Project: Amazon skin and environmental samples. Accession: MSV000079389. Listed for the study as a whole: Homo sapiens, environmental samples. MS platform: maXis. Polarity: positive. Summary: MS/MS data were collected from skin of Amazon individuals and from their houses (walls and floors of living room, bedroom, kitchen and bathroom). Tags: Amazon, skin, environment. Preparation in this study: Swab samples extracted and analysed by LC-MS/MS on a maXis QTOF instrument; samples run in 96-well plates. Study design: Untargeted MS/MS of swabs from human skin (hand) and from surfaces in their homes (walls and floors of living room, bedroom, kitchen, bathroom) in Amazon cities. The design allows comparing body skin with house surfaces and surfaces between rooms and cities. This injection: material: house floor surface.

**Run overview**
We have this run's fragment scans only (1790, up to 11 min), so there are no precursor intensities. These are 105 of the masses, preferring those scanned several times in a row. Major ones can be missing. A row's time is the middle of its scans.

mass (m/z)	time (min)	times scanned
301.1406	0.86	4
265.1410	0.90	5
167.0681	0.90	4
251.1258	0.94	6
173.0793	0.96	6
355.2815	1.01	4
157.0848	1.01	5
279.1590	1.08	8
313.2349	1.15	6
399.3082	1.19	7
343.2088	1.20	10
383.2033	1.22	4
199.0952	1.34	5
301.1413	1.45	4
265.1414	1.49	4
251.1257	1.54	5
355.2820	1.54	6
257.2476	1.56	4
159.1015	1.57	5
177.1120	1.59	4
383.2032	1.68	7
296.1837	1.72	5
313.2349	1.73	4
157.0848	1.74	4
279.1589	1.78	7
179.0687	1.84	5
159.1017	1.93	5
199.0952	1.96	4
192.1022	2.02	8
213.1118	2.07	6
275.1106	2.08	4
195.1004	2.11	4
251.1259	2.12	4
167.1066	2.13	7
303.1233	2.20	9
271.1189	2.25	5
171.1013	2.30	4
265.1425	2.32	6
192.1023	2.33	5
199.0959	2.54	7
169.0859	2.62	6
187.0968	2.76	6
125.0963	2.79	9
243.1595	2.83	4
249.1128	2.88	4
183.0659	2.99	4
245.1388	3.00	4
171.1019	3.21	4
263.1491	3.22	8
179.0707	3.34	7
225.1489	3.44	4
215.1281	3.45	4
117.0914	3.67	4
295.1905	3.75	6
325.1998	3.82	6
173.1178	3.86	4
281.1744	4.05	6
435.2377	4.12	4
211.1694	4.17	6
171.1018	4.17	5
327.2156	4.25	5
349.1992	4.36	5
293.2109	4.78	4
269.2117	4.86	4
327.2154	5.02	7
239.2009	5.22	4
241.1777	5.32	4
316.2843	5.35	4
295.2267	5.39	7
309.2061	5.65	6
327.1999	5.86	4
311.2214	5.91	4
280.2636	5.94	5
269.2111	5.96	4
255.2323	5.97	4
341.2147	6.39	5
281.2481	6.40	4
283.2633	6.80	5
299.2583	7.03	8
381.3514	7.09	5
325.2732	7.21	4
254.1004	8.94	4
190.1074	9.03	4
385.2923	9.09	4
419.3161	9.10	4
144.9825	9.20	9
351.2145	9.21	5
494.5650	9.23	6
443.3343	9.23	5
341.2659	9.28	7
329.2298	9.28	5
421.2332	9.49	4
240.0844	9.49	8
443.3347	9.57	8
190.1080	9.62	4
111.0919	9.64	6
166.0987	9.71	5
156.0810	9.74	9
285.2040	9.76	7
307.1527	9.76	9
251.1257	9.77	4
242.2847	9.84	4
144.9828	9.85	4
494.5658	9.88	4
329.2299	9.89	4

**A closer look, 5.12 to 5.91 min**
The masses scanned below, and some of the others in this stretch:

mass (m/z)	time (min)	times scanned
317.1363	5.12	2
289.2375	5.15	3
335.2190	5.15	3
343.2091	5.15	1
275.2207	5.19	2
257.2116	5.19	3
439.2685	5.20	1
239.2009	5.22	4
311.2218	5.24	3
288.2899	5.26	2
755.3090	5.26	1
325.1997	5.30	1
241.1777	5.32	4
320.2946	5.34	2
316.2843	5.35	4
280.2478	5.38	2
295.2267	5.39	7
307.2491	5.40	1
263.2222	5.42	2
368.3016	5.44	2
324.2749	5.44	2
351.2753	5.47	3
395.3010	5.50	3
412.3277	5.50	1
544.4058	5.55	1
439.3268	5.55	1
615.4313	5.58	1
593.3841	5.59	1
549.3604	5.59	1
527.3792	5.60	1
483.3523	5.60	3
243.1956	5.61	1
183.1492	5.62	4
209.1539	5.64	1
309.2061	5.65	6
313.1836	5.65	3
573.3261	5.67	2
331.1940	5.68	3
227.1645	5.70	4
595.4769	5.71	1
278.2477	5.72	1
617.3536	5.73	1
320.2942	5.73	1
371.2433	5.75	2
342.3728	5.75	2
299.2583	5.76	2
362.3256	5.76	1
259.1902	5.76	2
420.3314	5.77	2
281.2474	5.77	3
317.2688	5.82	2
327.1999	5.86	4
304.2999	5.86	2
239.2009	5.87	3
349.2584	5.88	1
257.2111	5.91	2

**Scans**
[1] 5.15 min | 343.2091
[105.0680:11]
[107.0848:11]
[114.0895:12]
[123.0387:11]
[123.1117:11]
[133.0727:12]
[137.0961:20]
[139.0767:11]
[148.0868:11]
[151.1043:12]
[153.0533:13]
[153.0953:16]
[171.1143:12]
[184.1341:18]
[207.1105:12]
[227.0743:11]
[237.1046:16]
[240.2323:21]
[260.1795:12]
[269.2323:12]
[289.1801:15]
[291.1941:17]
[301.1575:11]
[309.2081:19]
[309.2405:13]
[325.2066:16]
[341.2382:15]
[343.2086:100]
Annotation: Tentative composition C16H32NaO6+. Another ion of the same compound would help confirm this. Much of the strong signal is not assigned to this ion.

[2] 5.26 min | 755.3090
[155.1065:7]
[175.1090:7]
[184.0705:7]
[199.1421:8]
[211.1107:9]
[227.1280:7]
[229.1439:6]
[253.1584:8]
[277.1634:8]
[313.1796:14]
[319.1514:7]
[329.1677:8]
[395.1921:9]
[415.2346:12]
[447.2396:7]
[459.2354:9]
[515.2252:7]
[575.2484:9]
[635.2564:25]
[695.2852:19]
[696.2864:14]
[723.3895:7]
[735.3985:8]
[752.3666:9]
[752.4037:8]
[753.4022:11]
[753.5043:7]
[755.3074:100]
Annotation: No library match. No formula scored well. Mass differences fit C2H4O2 to 695.2852.

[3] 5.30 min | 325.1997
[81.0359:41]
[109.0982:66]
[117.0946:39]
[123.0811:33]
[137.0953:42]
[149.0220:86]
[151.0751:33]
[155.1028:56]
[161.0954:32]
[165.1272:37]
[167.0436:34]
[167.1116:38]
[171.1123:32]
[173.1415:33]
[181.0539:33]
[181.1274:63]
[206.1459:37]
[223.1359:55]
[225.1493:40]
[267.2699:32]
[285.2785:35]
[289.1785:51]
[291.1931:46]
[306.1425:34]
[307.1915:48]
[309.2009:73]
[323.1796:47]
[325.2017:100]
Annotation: Tentative composition C18H29O5+. This scan alone may not settle the call. Much of the strong signal is not assigned to this ion.

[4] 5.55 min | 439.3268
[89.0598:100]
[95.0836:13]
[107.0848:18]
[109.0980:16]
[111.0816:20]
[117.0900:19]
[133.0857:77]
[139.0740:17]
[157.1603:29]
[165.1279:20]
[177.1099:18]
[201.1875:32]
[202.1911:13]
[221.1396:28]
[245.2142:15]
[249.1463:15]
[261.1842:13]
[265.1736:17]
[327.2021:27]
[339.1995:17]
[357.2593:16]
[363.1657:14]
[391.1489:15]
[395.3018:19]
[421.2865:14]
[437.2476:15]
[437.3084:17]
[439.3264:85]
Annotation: The ion is C22H47O8+. This scan alone may not settle the call.

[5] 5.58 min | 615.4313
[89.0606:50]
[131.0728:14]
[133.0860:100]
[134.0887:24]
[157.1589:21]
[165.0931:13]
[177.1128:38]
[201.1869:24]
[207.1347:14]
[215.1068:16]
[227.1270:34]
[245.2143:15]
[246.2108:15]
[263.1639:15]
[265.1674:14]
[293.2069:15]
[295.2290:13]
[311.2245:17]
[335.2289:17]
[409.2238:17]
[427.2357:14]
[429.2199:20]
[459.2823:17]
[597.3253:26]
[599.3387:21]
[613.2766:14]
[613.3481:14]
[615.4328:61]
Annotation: Tentative composition C30H63O12+.

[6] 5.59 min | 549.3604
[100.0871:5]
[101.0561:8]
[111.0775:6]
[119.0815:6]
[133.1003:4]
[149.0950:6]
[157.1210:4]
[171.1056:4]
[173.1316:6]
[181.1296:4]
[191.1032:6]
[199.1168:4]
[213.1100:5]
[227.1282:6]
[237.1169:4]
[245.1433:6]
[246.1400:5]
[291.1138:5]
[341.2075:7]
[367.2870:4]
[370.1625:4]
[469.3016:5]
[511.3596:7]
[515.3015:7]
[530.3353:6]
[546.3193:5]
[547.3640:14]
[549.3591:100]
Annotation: Tentative composition C26H54NaO10+. Another ion of the same compound would help confirm this.

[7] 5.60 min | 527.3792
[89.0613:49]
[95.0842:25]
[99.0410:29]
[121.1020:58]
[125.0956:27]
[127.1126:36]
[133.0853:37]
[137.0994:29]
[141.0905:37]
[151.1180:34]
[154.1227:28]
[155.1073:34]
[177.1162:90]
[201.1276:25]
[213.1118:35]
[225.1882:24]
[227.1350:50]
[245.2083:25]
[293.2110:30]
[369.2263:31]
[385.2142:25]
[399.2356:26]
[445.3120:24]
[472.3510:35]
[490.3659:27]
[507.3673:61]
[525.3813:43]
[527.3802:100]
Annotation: Tentative composition C26H55O10+. This scan alone may not settle the call. Much of the strong signal is not assigned to this ion.

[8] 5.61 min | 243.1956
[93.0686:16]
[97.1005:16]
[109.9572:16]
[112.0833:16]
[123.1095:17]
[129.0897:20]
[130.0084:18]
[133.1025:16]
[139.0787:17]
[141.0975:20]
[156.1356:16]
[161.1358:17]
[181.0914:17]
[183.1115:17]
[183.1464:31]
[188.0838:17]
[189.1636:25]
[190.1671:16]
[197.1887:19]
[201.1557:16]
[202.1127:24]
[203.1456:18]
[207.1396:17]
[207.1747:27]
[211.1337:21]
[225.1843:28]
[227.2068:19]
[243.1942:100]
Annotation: Tentative composition C14H27O3+. Much of the strong signal is not assigned to this ion.

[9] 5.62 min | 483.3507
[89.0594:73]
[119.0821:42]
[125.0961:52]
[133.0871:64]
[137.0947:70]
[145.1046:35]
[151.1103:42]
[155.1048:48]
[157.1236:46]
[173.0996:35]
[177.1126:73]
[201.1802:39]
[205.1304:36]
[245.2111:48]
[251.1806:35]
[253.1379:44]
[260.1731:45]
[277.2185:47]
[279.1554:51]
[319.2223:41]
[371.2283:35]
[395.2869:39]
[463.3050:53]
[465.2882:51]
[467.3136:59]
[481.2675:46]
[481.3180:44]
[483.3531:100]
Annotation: Tentative composition C24H51O9+. This scan alone may not settle the call. Much of the strong signal is not assigned to this ion.

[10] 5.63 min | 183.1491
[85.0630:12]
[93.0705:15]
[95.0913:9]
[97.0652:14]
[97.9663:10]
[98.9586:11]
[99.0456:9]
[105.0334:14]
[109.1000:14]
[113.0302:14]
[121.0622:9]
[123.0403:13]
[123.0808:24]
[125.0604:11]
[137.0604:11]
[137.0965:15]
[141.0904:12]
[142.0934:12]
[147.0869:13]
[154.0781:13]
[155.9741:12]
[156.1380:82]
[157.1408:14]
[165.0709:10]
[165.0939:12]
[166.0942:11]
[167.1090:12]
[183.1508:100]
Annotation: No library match. Formula candidates: C10H19N2O+, score 0.15. Mass differences fit HCN to 156.1380. By mass alone: 137.0965 C9H13O+, 123.0808 C8H11O+, 97.0652 C6H9O+, 93.0705 C7H9+.

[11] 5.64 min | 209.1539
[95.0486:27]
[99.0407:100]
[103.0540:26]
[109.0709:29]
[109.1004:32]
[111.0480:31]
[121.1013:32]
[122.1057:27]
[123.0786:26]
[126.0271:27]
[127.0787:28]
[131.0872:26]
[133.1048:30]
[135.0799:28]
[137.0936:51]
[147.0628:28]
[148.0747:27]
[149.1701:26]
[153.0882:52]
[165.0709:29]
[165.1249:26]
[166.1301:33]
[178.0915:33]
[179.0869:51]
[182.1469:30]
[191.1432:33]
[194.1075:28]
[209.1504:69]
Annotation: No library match. No formula scored well. Mass differences fit H2O to 191.1432. By mass alone: 121.1013 C9H13+, 109.1004 C8H13+.

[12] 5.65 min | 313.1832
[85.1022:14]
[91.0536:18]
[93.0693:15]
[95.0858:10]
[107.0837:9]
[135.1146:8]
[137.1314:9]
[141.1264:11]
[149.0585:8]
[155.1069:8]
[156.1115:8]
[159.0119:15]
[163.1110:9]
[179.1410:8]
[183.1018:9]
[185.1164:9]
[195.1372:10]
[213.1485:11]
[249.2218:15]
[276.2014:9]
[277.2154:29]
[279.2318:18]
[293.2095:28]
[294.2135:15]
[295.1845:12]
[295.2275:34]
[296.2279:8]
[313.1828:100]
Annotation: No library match. No formula scored well. By mass alone: 95.0858 C7H11+, 93.0693 C7H9+, 91.0536 C7H7+, 85.1022 C6H13+. Often a marker: 91.0536 (benzyl or tropylium); isomers are possible.

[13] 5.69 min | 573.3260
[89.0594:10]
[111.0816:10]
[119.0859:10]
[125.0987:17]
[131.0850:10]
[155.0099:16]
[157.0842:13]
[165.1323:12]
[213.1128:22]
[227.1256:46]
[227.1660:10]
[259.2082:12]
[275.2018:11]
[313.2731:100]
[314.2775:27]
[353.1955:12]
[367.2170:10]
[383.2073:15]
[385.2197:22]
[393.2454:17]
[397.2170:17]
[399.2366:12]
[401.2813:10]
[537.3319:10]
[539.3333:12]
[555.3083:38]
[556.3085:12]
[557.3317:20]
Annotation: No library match. No formula scored well. By mass alone: 131.0850 C10H11+, 119.0859 C9H11+, 89.0594 C4H9O2+.

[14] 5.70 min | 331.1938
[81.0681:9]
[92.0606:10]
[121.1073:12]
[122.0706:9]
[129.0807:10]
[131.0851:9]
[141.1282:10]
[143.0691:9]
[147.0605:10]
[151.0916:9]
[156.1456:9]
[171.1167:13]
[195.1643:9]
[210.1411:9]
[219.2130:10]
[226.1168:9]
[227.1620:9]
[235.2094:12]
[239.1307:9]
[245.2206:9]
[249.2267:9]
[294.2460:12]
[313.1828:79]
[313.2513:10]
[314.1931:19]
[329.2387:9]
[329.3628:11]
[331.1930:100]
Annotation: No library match. No formula scored well. Mass differences fit H2O to 313.1828. By mass alone: 171.1167 C13H15+, 141.1282 C9H17O+, 131.0851 C10H11+, 122.0706 C6H8N3+.

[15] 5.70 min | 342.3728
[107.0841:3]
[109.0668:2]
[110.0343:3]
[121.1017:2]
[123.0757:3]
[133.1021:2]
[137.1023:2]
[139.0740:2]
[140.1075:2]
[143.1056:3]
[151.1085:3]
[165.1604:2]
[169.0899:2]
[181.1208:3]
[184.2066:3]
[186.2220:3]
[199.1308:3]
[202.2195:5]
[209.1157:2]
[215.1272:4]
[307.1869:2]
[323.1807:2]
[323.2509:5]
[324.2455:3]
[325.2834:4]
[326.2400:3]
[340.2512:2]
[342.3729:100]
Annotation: Tentative composition C22H48NO+. This spectrum alone may not be enough to confirm it.

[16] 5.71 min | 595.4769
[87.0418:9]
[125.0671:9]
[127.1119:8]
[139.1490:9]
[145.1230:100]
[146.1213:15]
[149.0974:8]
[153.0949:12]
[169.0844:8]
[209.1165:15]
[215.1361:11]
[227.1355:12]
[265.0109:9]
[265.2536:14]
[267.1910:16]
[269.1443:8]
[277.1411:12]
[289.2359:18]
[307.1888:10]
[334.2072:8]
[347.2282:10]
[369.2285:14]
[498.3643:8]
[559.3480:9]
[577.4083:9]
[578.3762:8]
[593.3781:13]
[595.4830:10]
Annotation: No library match. No formula scored well. By mass alone: 145.1230 C8H17O2+, 139.1490 C10H19+.

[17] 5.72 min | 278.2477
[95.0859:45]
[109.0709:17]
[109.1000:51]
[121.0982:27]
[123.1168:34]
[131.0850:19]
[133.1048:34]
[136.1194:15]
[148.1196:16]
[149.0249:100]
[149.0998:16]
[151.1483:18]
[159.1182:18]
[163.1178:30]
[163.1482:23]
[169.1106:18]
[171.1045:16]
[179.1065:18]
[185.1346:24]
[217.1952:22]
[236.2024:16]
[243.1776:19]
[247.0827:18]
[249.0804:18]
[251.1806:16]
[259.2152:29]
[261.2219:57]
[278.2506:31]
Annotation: Tentative composition C18H32NO+. Much of the strong signal is not assigned to this ion.

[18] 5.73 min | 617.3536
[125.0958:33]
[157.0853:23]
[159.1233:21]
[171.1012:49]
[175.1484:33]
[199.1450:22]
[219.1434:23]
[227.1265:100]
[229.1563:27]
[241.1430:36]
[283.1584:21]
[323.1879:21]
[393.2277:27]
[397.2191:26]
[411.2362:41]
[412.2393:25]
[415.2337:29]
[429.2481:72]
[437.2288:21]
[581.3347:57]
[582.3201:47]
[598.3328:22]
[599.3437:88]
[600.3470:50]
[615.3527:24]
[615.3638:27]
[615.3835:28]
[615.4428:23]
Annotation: Tentative composition C31H53O12+.
Peak assignments: 600.3470: C31H52O11+•; 599.3437: C31H51O11+ (H2O lost); 598.3328: C31H50O11+•; 581.3347: C31H49O10+ (2 H2O lost); 429.2481: C22H37O8+ (C9H16O4 lost); 415.2337: C21H35O8+; 411.2362: C22H35O7+; 393.2277: C22H33O6+; 241.1430: C13H21O4+; 227.1265: C12H19O4+; 175.1484: C13H19+; 171.1012: C9H15O3+; 157.0853: C8H13O3+; 125.0958: C8H13O+
Possible structures for C31H52O12 [M+H]+ (probability): CC(COC(=O)CCCCCCCC(=O)O)(COC(=O)CCCCCCCC(=O)O)OC(=O)CCCCCCCC(=O)O: 13%; none of these: 87%

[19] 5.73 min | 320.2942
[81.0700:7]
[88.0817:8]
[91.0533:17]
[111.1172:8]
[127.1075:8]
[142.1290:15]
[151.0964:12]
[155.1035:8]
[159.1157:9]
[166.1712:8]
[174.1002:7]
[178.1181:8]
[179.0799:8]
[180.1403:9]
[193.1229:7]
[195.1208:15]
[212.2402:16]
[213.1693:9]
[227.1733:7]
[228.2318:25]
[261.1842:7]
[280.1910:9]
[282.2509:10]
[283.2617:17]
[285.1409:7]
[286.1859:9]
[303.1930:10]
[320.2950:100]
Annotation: Tentative composition C21H38NO+.

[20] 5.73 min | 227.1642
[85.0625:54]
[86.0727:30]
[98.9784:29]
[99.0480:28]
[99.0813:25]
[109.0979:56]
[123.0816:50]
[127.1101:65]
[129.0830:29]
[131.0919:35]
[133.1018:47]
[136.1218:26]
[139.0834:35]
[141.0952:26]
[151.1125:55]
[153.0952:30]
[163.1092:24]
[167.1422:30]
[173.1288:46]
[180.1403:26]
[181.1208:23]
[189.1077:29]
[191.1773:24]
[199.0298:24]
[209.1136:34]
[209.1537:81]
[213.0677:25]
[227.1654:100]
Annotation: The ion is C13H23O3+.

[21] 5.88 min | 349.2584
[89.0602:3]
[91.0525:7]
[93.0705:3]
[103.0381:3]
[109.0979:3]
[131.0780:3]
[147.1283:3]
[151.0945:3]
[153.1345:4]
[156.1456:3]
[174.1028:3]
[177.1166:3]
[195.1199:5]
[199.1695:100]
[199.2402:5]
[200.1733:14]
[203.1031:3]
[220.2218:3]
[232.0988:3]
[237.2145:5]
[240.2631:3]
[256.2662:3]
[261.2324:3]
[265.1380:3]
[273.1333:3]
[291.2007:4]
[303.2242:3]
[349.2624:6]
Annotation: Likely formula C18H36O6 ([M+H]+, ion C18H37O6+).
Peak assignments: 349.2624: C18H37O6+ (precursor); 199.1695: C12H23O2+ (C6H14O4 lost)
Possible structures for C18H36O6 [M+H]+ (probability): 2-[2-[2-(2-hydroxyethoxy)ethoxy]ethoxy]ethyl decanoate, CCCCCCCCCC(=O)OCCOCCOCCOCCO: 29%; 12-[2-[2-(2-hydroxyethoxy)ethoxy]ethoxy]dodecanoic acid, O=C(O)CCCCCCCCCCCOCCOCCOCCO: 21%; CCCCCCCCC(C=O)C(CO)OCCOCCOCCO: 5%; none of these: 45%

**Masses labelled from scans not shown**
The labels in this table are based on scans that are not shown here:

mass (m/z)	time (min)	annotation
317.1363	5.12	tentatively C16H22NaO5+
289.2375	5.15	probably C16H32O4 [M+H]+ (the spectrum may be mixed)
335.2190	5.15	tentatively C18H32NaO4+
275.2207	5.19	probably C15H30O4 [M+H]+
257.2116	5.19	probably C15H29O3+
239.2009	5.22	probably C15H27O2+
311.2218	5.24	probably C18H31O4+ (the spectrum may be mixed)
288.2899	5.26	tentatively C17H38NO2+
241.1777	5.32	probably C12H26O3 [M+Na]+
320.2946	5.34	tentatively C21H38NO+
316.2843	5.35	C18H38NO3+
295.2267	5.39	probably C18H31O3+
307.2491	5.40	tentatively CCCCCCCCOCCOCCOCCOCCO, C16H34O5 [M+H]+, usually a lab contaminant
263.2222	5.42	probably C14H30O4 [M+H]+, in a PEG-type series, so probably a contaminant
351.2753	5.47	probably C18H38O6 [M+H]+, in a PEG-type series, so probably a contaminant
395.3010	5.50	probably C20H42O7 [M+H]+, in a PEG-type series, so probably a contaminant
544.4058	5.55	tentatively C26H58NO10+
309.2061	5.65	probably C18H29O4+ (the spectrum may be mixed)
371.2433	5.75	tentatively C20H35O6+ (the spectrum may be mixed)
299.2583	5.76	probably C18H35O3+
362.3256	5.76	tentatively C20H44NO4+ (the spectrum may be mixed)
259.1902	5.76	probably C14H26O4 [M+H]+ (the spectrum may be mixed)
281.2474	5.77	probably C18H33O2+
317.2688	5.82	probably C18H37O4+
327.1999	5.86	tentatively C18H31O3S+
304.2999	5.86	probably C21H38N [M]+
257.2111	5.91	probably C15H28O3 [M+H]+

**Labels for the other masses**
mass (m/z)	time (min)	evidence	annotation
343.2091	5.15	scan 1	tentatively C16H32NaO6+ (the spectrum may be mixed)
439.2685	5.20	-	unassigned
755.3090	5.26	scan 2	unassigned
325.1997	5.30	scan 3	tentatively C18H29O5+ (the spectrum may be mixed)
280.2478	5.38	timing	probably [M+NH4]+ of the molecule that gives 263.2222 (C14H30O4), in a PEG-type series, so probably a contaminant
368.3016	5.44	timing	probably [M+NH4]+ of the molecule that gives 351.2753 (C18H38O6), in a PEG-type series, so probably a contaminant
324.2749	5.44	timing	probably [M+NH4]+ of the molecule that gives 307.2491 (tentatively CCCCCCCCOCCOCCOCCOCCO), usually a lab contaminant
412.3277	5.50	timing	probably [M+NH4]+ of the molecule that gives 395.3010 (C20H42O7), in a PEG-type series, so probably a contaminant
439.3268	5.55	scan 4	probably C22H47O8+, in a PEG-type series, so probably a contaminant
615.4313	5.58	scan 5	tentatively C30H63O12+
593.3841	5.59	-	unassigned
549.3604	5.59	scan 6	tentatively C26H54NaO10+
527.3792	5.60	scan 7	tentatively C26H55O10+ (the spectrum may be mixed), in a PEG-type series, so probably a contaminant
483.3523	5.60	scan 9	tentatively C24H51O9+ (the spectrum may be mixed), in a PEG-type series, so probably a contaminant
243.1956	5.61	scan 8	tentatively C14H27O3+ (the spectrum may be mixed)
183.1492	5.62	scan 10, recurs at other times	unassigned (perhaps background, or a peak's tail)
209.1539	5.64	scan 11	unassigned
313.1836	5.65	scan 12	unassigned
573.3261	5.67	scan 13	unassigned
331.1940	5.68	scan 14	unassigned
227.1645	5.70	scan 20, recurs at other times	probably C13H23O3+ (perhaps background, or a peak's tail)
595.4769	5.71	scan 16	unassigned
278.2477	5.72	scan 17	tentatively C18H32NO+ (the spectrum may be mixed)
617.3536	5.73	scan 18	tentatively C31H53O12+
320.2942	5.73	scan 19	tentatively C21H38NO+
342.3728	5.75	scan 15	tentatively C22H48NO+
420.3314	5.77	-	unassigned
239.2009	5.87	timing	probably [M+H-H2O]+ of the molecule that gives 257.2111 (C15H28O3)
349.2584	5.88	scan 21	probably C18H36O6 [M+H]+

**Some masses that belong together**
- At 5.40 min, 2 masses probably come from one molecule, tentatively CCCCCCCCOCCOCCOCCOCCO (C16H34O5), usually a lab contaminant: 307.2491 [M+H]+ and 324.2749 [M+NH4]+.
- At 5.42 min, 2 masses probably come from one molecule, C14H30O4, in a PEG-type series, so probably a contaminant: 263.2222 [M+H]+ and 280.2478 [M+NH4]+.
- At 5.47 min, 2 masses probably come from one molecule, C18H38O6, in a PEG-type series, so probably a contaminant: 351.2753 [M+H]+ and 368.3016 [M+NH4]+.
- At 5.50 min, 2 masses probably come from one molecule, C20H42O7, in a PEG-type series, so probably a contaminant: 395.3010 [M+H]+ and 412.3277 [M+NH4]+.
- At 5.91 min, 2 masses probably come from one molecule, C15H28O3: 257.2111 [M+H]+ and 239.2009 [M+H-H2O]+.